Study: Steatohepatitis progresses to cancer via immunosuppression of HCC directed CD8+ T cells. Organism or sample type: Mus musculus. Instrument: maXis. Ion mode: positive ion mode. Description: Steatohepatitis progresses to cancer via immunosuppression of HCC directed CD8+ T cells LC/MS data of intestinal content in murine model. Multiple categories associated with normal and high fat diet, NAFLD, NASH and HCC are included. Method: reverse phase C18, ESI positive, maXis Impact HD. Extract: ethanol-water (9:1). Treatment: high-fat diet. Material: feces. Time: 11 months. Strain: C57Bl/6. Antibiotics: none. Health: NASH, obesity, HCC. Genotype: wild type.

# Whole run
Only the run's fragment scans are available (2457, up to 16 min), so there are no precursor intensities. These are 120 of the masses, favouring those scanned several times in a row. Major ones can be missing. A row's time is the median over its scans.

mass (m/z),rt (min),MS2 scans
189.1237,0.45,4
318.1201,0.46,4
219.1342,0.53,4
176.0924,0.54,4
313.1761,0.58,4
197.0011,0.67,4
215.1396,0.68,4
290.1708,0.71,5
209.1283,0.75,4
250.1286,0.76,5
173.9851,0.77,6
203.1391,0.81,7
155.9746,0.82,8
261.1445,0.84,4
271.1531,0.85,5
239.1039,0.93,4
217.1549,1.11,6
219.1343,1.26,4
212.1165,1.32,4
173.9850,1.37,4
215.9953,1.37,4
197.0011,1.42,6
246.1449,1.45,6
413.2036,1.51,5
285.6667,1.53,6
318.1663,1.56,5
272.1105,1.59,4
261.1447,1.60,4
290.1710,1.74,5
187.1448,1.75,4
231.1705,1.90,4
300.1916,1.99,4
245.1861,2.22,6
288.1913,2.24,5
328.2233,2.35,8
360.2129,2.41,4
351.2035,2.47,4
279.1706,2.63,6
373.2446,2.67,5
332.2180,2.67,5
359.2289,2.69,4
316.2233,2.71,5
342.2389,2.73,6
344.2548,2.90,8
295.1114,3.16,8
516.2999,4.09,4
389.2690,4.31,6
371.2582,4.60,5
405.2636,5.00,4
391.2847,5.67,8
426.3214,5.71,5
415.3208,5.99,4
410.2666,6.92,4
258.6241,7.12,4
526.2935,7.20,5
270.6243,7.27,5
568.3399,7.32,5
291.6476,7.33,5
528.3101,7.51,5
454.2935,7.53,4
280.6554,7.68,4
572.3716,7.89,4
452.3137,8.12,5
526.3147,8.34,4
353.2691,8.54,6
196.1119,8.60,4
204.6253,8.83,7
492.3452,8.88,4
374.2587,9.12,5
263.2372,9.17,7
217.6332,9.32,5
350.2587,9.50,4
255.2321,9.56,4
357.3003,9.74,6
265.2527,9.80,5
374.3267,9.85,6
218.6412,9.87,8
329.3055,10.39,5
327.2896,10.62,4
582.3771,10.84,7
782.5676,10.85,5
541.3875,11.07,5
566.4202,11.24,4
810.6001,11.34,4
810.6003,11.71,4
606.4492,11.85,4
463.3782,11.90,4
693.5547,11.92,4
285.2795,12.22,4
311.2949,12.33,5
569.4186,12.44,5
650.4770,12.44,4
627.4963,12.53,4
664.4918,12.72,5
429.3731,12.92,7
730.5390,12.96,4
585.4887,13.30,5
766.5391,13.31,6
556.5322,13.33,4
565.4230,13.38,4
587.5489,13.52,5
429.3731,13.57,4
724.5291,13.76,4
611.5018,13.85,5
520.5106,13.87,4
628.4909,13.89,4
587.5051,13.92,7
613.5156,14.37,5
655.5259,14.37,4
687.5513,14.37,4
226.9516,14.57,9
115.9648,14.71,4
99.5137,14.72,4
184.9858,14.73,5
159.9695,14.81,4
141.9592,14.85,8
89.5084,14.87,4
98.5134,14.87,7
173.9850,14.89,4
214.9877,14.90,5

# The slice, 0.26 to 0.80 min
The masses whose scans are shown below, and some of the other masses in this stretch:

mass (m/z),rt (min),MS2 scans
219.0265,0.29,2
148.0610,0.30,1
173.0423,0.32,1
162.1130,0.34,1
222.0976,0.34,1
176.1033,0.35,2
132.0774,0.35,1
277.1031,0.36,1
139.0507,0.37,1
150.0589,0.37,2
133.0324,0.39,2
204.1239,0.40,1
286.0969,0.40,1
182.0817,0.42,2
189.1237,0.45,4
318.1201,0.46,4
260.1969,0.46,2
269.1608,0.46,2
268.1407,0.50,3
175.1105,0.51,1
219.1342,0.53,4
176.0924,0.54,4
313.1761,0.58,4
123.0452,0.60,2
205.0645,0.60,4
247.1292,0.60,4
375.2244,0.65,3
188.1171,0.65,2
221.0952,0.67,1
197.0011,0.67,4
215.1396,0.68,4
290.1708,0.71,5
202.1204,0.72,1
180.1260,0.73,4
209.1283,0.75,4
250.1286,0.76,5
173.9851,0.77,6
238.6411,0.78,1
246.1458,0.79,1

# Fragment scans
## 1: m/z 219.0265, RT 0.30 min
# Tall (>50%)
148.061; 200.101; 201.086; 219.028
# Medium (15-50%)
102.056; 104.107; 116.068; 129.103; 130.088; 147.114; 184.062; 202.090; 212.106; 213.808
Reads as inorganic or metal-containing ion. This scan alone may not settle the call. Estimated probability 0.76.

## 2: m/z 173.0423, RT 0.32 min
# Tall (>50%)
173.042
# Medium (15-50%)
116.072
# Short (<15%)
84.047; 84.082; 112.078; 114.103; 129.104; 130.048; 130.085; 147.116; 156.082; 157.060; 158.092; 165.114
No confident formula. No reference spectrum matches.

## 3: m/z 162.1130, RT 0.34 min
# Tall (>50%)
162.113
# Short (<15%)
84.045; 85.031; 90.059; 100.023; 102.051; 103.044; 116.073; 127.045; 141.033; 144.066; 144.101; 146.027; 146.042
Tentative composition C7H16NO3+. This scan alone may not settle the call.

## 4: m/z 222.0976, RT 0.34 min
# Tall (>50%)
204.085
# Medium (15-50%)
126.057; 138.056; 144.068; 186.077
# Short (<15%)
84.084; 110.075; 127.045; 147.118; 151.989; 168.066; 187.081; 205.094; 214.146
The ion is C8H16NO6+. This scan alone may not settle the call.

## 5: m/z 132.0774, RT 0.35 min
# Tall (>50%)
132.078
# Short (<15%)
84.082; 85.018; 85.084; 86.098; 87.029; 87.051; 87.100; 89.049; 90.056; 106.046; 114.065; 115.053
Tentative composition C4H10N3O2+. This scan alone may not settle the call.

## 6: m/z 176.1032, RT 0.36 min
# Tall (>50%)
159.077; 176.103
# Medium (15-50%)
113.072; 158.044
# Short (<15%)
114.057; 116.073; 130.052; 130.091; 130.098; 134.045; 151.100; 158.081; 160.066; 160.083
Likely formula C6H13N3O3 ([M+H]+, ion C6H14N3O3+). Estimated probability 0.90. Likely class: Carboxylic acids and derivatives.
Possible structures for C6H13N3O3 [M+H]+ (probability):
Citrulline, NC(=O)NCCCC(N)C(=O)O, p=26%
NC1(N)OC2CNC(CO)C2O1, p=3%
none of these, p=71%
Annotated peaks:
176.103 C6H14N3O3+ precursor
159.077 C6H11N2O3+ loss of NH3
130.098 C5H12N3O+ loss of CH2O2
113.072 C5H9N2O+ loss of CH5NO2

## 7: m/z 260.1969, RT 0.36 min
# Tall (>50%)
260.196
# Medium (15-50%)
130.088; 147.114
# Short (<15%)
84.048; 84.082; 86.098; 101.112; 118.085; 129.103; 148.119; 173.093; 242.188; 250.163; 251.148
Small ions: 173.093 C7H13N2O3+, 129.103 C6H13N2O+. No confident formula. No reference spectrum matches.

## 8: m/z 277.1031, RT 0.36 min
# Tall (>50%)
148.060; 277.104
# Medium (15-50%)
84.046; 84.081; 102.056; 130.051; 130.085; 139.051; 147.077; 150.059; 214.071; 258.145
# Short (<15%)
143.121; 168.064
Tentatively .gamma.-Glutamyl-L-glutamic Acid, NC(CCC(=O)NC(CCC(=O)O)C(=O)O)C(=O)O (C10H16N2O7, [M+H]+). Estimated probability 0.56. Likely class: Carboxylic acids and derivatives.
Possible structures for C10H16N2O7 [M+H]+ (probability):
.gamma.-Glutamyl-L-glutamic Acid, NC(CCC(=O)NC(CCC(=O)O)C(=O)O)C(=O)O, p=56%
none of these, p=44%
Annotated peaks:
277.104 C10H17N2O7+ precursor
214.071 C9H12NO5+ loss of CH5NO2
148.060 C5H10NO4+
147.077 C5H11N2O3+
139.051 C6H7N2O2+
130.051 C5H8NO3+
102.056 C4H8NO2+
84.081 C5H10N+

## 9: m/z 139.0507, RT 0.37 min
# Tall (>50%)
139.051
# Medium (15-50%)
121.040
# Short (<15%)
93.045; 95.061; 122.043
[M+H]+ of C6H6N2O2, probably Urocanic acid, O=C(O)C=Cc1cnc[nH]1. Estimated probability 0.80. Likely class: Azoles.
Possible structures for C6H6N2O2 [M+H]+ (probability):
Urocanic acid, O=C(O)C=Cc1cnc[nH]1, p=80%
none of these, p=20%
Annotated peaks:
139.051 C6H7N2O2+ precursor
121.040 C6H5N2O+ loss of H2O
95.061 C5H7N2+ loss of CO2
93.045 C5H5N2+ loss of CH2O2

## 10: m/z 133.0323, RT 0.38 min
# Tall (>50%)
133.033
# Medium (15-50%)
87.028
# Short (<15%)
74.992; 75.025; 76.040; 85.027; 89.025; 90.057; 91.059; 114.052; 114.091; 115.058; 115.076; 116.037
The ion is C5H9O2S+. This scan alone may not settle the call.

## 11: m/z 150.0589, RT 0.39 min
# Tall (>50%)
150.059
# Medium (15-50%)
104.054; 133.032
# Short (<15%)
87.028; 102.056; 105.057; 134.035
Tentatively Methionine, CSCCC(N)C(=O)O (C5H11NO2S, [M+H]+). This scan alone may not settle the call. Estimated probability 0.64.
Possible structures for C5H11NO2S [M+H]+ (probability):
Methionine, CSCCC(N)C(=O)O, p=64%
none of these, p=36%
Annotated peaks:
150.059 C5H12NO2S+ precursor
133.032 C5H9O2S+ loss of NH3
104.054 C4H10NS+ loss of CH2O2

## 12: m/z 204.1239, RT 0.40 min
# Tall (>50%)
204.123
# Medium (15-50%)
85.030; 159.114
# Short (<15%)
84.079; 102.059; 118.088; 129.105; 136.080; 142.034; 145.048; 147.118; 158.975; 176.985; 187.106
Tentative composition C9H18NO4+.

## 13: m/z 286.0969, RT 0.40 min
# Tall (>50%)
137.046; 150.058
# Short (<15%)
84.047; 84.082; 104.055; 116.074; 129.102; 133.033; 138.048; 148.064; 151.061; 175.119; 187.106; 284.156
Small ions: 137.046 C5H5N4O+. Tentative formulas, best first: C10H16N5O3S+, score 0.24. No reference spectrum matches.

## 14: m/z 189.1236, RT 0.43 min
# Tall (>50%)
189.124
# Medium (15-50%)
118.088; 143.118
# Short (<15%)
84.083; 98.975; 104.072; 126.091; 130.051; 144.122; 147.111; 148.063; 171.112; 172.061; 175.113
Likely formula C8H16N2O3 ([M+H]+, ion C8H17N2O3+).

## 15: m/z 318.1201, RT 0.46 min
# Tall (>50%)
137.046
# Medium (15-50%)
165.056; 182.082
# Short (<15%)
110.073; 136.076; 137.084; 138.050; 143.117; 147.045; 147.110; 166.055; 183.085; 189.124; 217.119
Small ions: 137.046 C5H5N4O+, 136.076 C8H10NO+. Tentative formulas, best first: C14H16N5O4+, score 0.50. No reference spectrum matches.

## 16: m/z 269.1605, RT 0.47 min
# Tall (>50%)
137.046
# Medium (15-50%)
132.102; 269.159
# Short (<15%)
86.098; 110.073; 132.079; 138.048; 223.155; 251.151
Tentative composition C12H21N4O3+. This scan alone may not settle the call. Estimated probability 0.72.
Possible structures for C12H20N4O3 [M+H]+ (probability):
Histidinyl-Leucine, CC(C)CC(NC(=O)C(N)Cc1c[nH]cn1)C(=O)O, p=14%
Histidinyl-Isoleucine, CCC(C)C(NC(=O)C(N)Cc1c[nH]cn1)C(=O)O, p=8%
CC(C)CC(NC(=O)C(N)Cn1cccn1)C(=O)O (in silico), p=3%
none of these, p=75%
Annotated peaks:
269.159 C12H21N4O3+ precursor
137.046 C5H5N4O+
132.102 C6H14NO2+
110.073 C5H8N3+

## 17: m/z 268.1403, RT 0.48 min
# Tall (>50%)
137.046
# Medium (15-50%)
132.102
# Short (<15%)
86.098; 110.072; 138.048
Small ions: 137.046 C5H5N4O+, 132.102 C6H14NO2+, 110.072 C5H8N3+. Tentative formulas, best first: C11H18N5O3+, score 0.43. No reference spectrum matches.

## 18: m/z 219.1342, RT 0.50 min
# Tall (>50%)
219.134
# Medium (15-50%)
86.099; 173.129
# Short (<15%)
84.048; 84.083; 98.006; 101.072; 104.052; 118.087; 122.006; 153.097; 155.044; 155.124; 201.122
Likely formula C9H18N2O4 ([M+H]+, ion C9H19N2O4+).

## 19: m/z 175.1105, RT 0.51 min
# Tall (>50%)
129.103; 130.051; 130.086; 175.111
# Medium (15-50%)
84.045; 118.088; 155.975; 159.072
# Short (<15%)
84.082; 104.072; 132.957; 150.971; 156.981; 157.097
Small ions: 130.051 C5H8NO3+, 84.082 C5H10N+. No confident formula. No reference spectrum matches.

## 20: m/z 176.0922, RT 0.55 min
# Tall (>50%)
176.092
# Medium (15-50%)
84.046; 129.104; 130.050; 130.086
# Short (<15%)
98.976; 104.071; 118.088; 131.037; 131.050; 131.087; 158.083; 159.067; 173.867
Tentatively Poly(gamma-ethyl L-glutamate), CCOC(=O)CCC(N)C(=O)O (C7H13NO4, [M+H]+). Estimated probability 0.59. Likely class: Carboxylic acids and derivatives. This scan alone may not settle the call.
Possible structures for C7H13NO4 [M+H]+ (probability):
Poly(gamma-ethyl L-glutamate), CCOC(=O)CCC(N)C(=O)O, p=59%
none of these, p=41%
Annotated peaks:
176.092 C7H14NO4+ precursor
130.086 C6H12NO2+ loss of CH2O2
130.050 C5H8NO3+ loss of C2H6O
104.071 C4H10NO2+ loss of C3H4O2

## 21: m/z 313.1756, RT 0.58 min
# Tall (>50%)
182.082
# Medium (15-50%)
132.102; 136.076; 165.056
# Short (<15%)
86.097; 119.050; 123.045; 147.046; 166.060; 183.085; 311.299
Small ions: 136.076 C8H10NO+, 132.102 C6H14NO2+. Tentative formulas, best first: C15H25N2O5+, score 0.42. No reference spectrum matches.

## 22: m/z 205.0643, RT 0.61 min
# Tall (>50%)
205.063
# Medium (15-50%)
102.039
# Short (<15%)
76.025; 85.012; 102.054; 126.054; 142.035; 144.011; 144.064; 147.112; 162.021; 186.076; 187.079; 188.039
Likely formula C7H12N2O3S ([M+H]+, ion C7H13N2O3S+). This scan alone may not settle the call. Estimated probability 0.77.
Annotated peaks:
205.063 C7H13N2O3S+ precursor
188.039 C7H10NO3S+ loss of NH3
144.011 C5H6NO2S+ loss of C2H7NO
126.054 C6H8NO2+ loss of CH5NOS
102.054 C4H8NO2+
85.012 C4H5S+

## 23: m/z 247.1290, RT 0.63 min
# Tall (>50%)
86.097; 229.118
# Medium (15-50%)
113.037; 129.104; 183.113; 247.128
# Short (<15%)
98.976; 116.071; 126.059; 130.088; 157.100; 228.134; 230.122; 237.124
Likely formula C10H18N2O5 ([M+H]+, ion C10H19N2O5+). Estimated probability 0.80. Likely class: Carboxylic acids and derivatives.
Annotated peaks:
247.128 C10H19N2O5+ precursor
229.118 C10H17N2O4+ loss of H2O
183.113 C9H15N2O2+ loss of CH2O2 + H2O
116.071 C5H10NO2+
86.097 C5H12N+

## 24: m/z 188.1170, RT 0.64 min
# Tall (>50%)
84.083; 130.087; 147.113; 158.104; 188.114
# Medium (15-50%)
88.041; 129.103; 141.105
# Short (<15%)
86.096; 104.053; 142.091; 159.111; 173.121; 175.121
Small ions: 147.113 C6H15N2O2+, 130.087 C6H12NO2+. No confident formula. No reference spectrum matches.

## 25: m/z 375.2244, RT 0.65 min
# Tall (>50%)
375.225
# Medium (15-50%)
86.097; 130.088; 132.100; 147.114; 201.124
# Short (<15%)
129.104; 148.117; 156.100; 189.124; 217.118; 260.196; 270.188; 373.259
Tentative composition C16H31N4O6+. Estimated probability 0.56.
Possible structures for C16H30N4O6 [M+H]+ (probability):
aspartylisoleucyllysine, CCC(C)C(NC(=O)C(N)CC(=O)O)C(=O)NC(CCCCN)C(=O)O, p=14%
aspartylleucyllysine, CC(C)CC(NC(=O)C(N)CC(=O)O)C(=O)NC(CCCCN)C(=O)O, p=10%
isoleucylaspartyllysine, CCC(C)C(N)C(=O)NC(CC(=O)O)C(=O)NC(CCCCN)C(=O)O, p=7%
Lys-Asp-Ile, CCC(C)C(NC(=O)C(CC(=O)O)NC(=O)C(N)CCCCN)C(=O)O, p=4%
none of these, p=65%
Annotated peaks:
375.225 C16H31N4O6+ precursor
201.124 C9H17N2O3+
189.124 C8H17N2O3+
147.114 C6H15N2O2+
86.097 C5H12N+

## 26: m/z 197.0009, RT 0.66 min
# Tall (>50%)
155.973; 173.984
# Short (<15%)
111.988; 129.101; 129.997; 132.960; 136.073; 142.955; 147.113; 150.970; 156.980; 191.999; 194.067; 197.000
Reads as inorganic or metal-containing ion. Estimated probability 0.80.

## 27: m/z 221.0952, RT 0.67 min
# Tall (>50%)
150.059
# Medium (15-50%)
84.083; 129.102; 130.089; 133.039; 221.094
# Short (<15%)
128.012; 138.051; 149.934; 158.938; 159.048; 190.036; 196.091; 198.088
Tentative composition C8H17N2O3S+. This scan alone may not settle the call. Estimated probability 0.73.
Possible structures for C8H16N2O3S [M+H]+ (probability):
Alanyl-methionine, CSCCC(NC(=O)C(C)N)C(=O)O, p=27%
2-(3-aminopropanoylamino)-4-methylsulfanylbutanoic acid, CSCCC(NC(=O)CCN)C(=O)O, p=5%
none of these, p=68%
Annotated peaks:
221.094 C8H17N2O3S+ precursor
159.048 C7H11O2S+ loss of CH6N2O
150.059 C5H12NO2S+ loss of C3H5NO
129.102 C6H13N2O+ loss of C2H4O2S

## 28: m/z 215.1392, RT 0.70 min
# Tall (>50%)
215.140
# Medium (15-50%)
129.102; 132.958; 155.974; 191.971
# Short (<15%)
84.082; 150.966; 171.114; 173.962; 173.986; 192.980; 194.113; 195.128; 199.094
Tentative composition C10H19N2O3+. This scan alone may not settle the call.

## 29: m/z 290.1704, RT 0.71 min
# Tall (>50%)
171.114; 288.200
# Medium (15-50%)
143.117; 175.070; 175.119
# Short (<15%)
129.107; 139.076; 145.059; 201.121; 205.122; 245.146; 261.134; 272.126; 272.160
Tentative composition C12H24N3O5+. This scan alone may not settle the call.

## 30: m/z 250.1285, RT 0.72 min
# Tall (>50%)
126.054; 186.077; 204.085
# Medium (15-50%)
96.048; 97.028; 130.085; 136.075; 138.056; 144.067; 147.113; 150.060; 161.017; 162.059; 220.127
Tentative composition C10H20NO6+. This scan alone may not settle the call.

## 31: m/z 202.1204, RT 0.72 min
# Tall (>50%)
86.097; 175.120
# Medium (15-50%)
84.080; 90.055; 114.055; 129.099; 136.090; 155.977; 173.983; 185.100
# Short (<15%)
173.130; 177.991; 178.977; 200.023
Small ions: 114.055 C5H8NO2+, 90.055 C3H8NO2+, 86.097 C5H12N+. No confident formula. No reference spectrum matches.

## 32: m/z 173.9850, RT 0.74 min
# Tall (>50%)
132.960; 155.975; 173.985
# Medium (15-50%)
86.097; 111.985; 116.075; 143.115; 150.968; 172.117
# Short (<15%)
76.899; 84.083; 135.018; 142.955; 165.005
Tentative composition C5H4NO4S+. This scan alone may not settle the call.

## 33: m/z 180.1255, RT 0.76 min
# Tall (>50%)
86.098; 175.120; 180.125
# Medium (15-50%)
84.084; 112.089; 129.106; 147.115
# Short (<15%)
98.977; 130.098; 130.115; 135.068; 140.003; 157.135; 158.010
Mass differences fit C2H7N to 135.068. No confident formula. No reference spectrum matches.

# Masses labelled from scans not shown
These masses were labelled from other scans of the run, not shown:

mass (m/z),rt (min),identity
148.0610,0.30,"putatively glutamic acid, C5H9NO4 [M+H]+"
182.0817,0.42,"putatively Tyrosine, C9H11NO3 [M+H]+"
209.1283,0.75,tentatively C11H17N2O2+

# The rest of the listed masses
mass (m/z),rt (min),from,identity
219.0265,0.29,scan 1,probably an inorganic or metal-containing ion
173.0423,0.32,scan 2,unassigned
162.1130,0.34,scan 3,tentatively C7H16NO3+
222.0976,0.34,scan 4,probably C8H16NO6+
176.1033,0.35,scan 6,probably C6H13N3O3 [M+H]+
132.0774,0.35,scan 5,tentatively C4H10N3O2+
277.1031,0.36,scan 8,"tentatively .gamma.-Glutamyl-L-glutamic Acid, C10H16N2O7 [M+H]+"
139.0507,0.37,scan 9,"likely Urocanic acid, C6H6N2O2 [M+H]+"
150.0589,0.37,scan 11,"tentatively Methionine, C5H11NO2S [M+H]+"
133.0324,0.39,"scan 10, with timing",probably [M+H-NH3]+ of the molecule that gives 150.0589 (tentatively Methionine)
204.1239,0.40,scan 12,tentatively C9H18NO4+
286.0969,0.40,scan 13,unassigned
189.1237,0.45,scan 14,probably C8H16N2O3 [M+H]+
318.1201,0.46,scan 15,unassigned
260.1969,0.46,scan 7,unassigned
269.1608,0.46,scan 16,tentatively C12H21N4O3+
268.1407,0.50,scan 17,unassigned
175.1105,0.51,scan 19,unassigned
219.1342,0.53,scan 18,probably C9H18N2O4 [M+H]+
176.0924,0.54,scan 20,"tentatively Poly(gamma-ethyl L-glutamate), C7H13NO4 [M+H]+"
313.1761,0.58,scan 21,unassigned
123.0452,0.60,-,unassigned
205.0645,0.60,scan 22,probably C7H12N2O3S [M+H]+
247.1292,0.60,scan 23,probably C10H18N2O5 [M+H]+
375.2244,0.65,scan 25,tentatively C16H31N4O6+
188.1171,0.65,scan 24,unassigned
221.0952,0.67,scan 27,tentatively C8H17N2O3S+
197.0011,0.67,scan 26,probably an inorganic or metal-containing ion
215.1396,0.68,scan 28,tentatively C10H19N2O3+
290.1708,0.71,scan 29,tentatively C12H24N3O5+
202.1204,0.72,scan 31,unassigned
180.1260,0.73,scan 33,unassigned
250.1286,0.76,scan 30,tentatively C10H20NO6+
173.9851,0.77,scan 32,tentatively C5H4NO4S+
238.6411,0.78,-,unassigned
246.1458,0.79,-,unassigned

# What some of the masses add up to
- At 0.37 min, 2 masses probably come from one molecule, tentatively Methionine (C5H11NO2S): 150.0589 [M+H]+ and 133.0324 [M+H-NH3]+.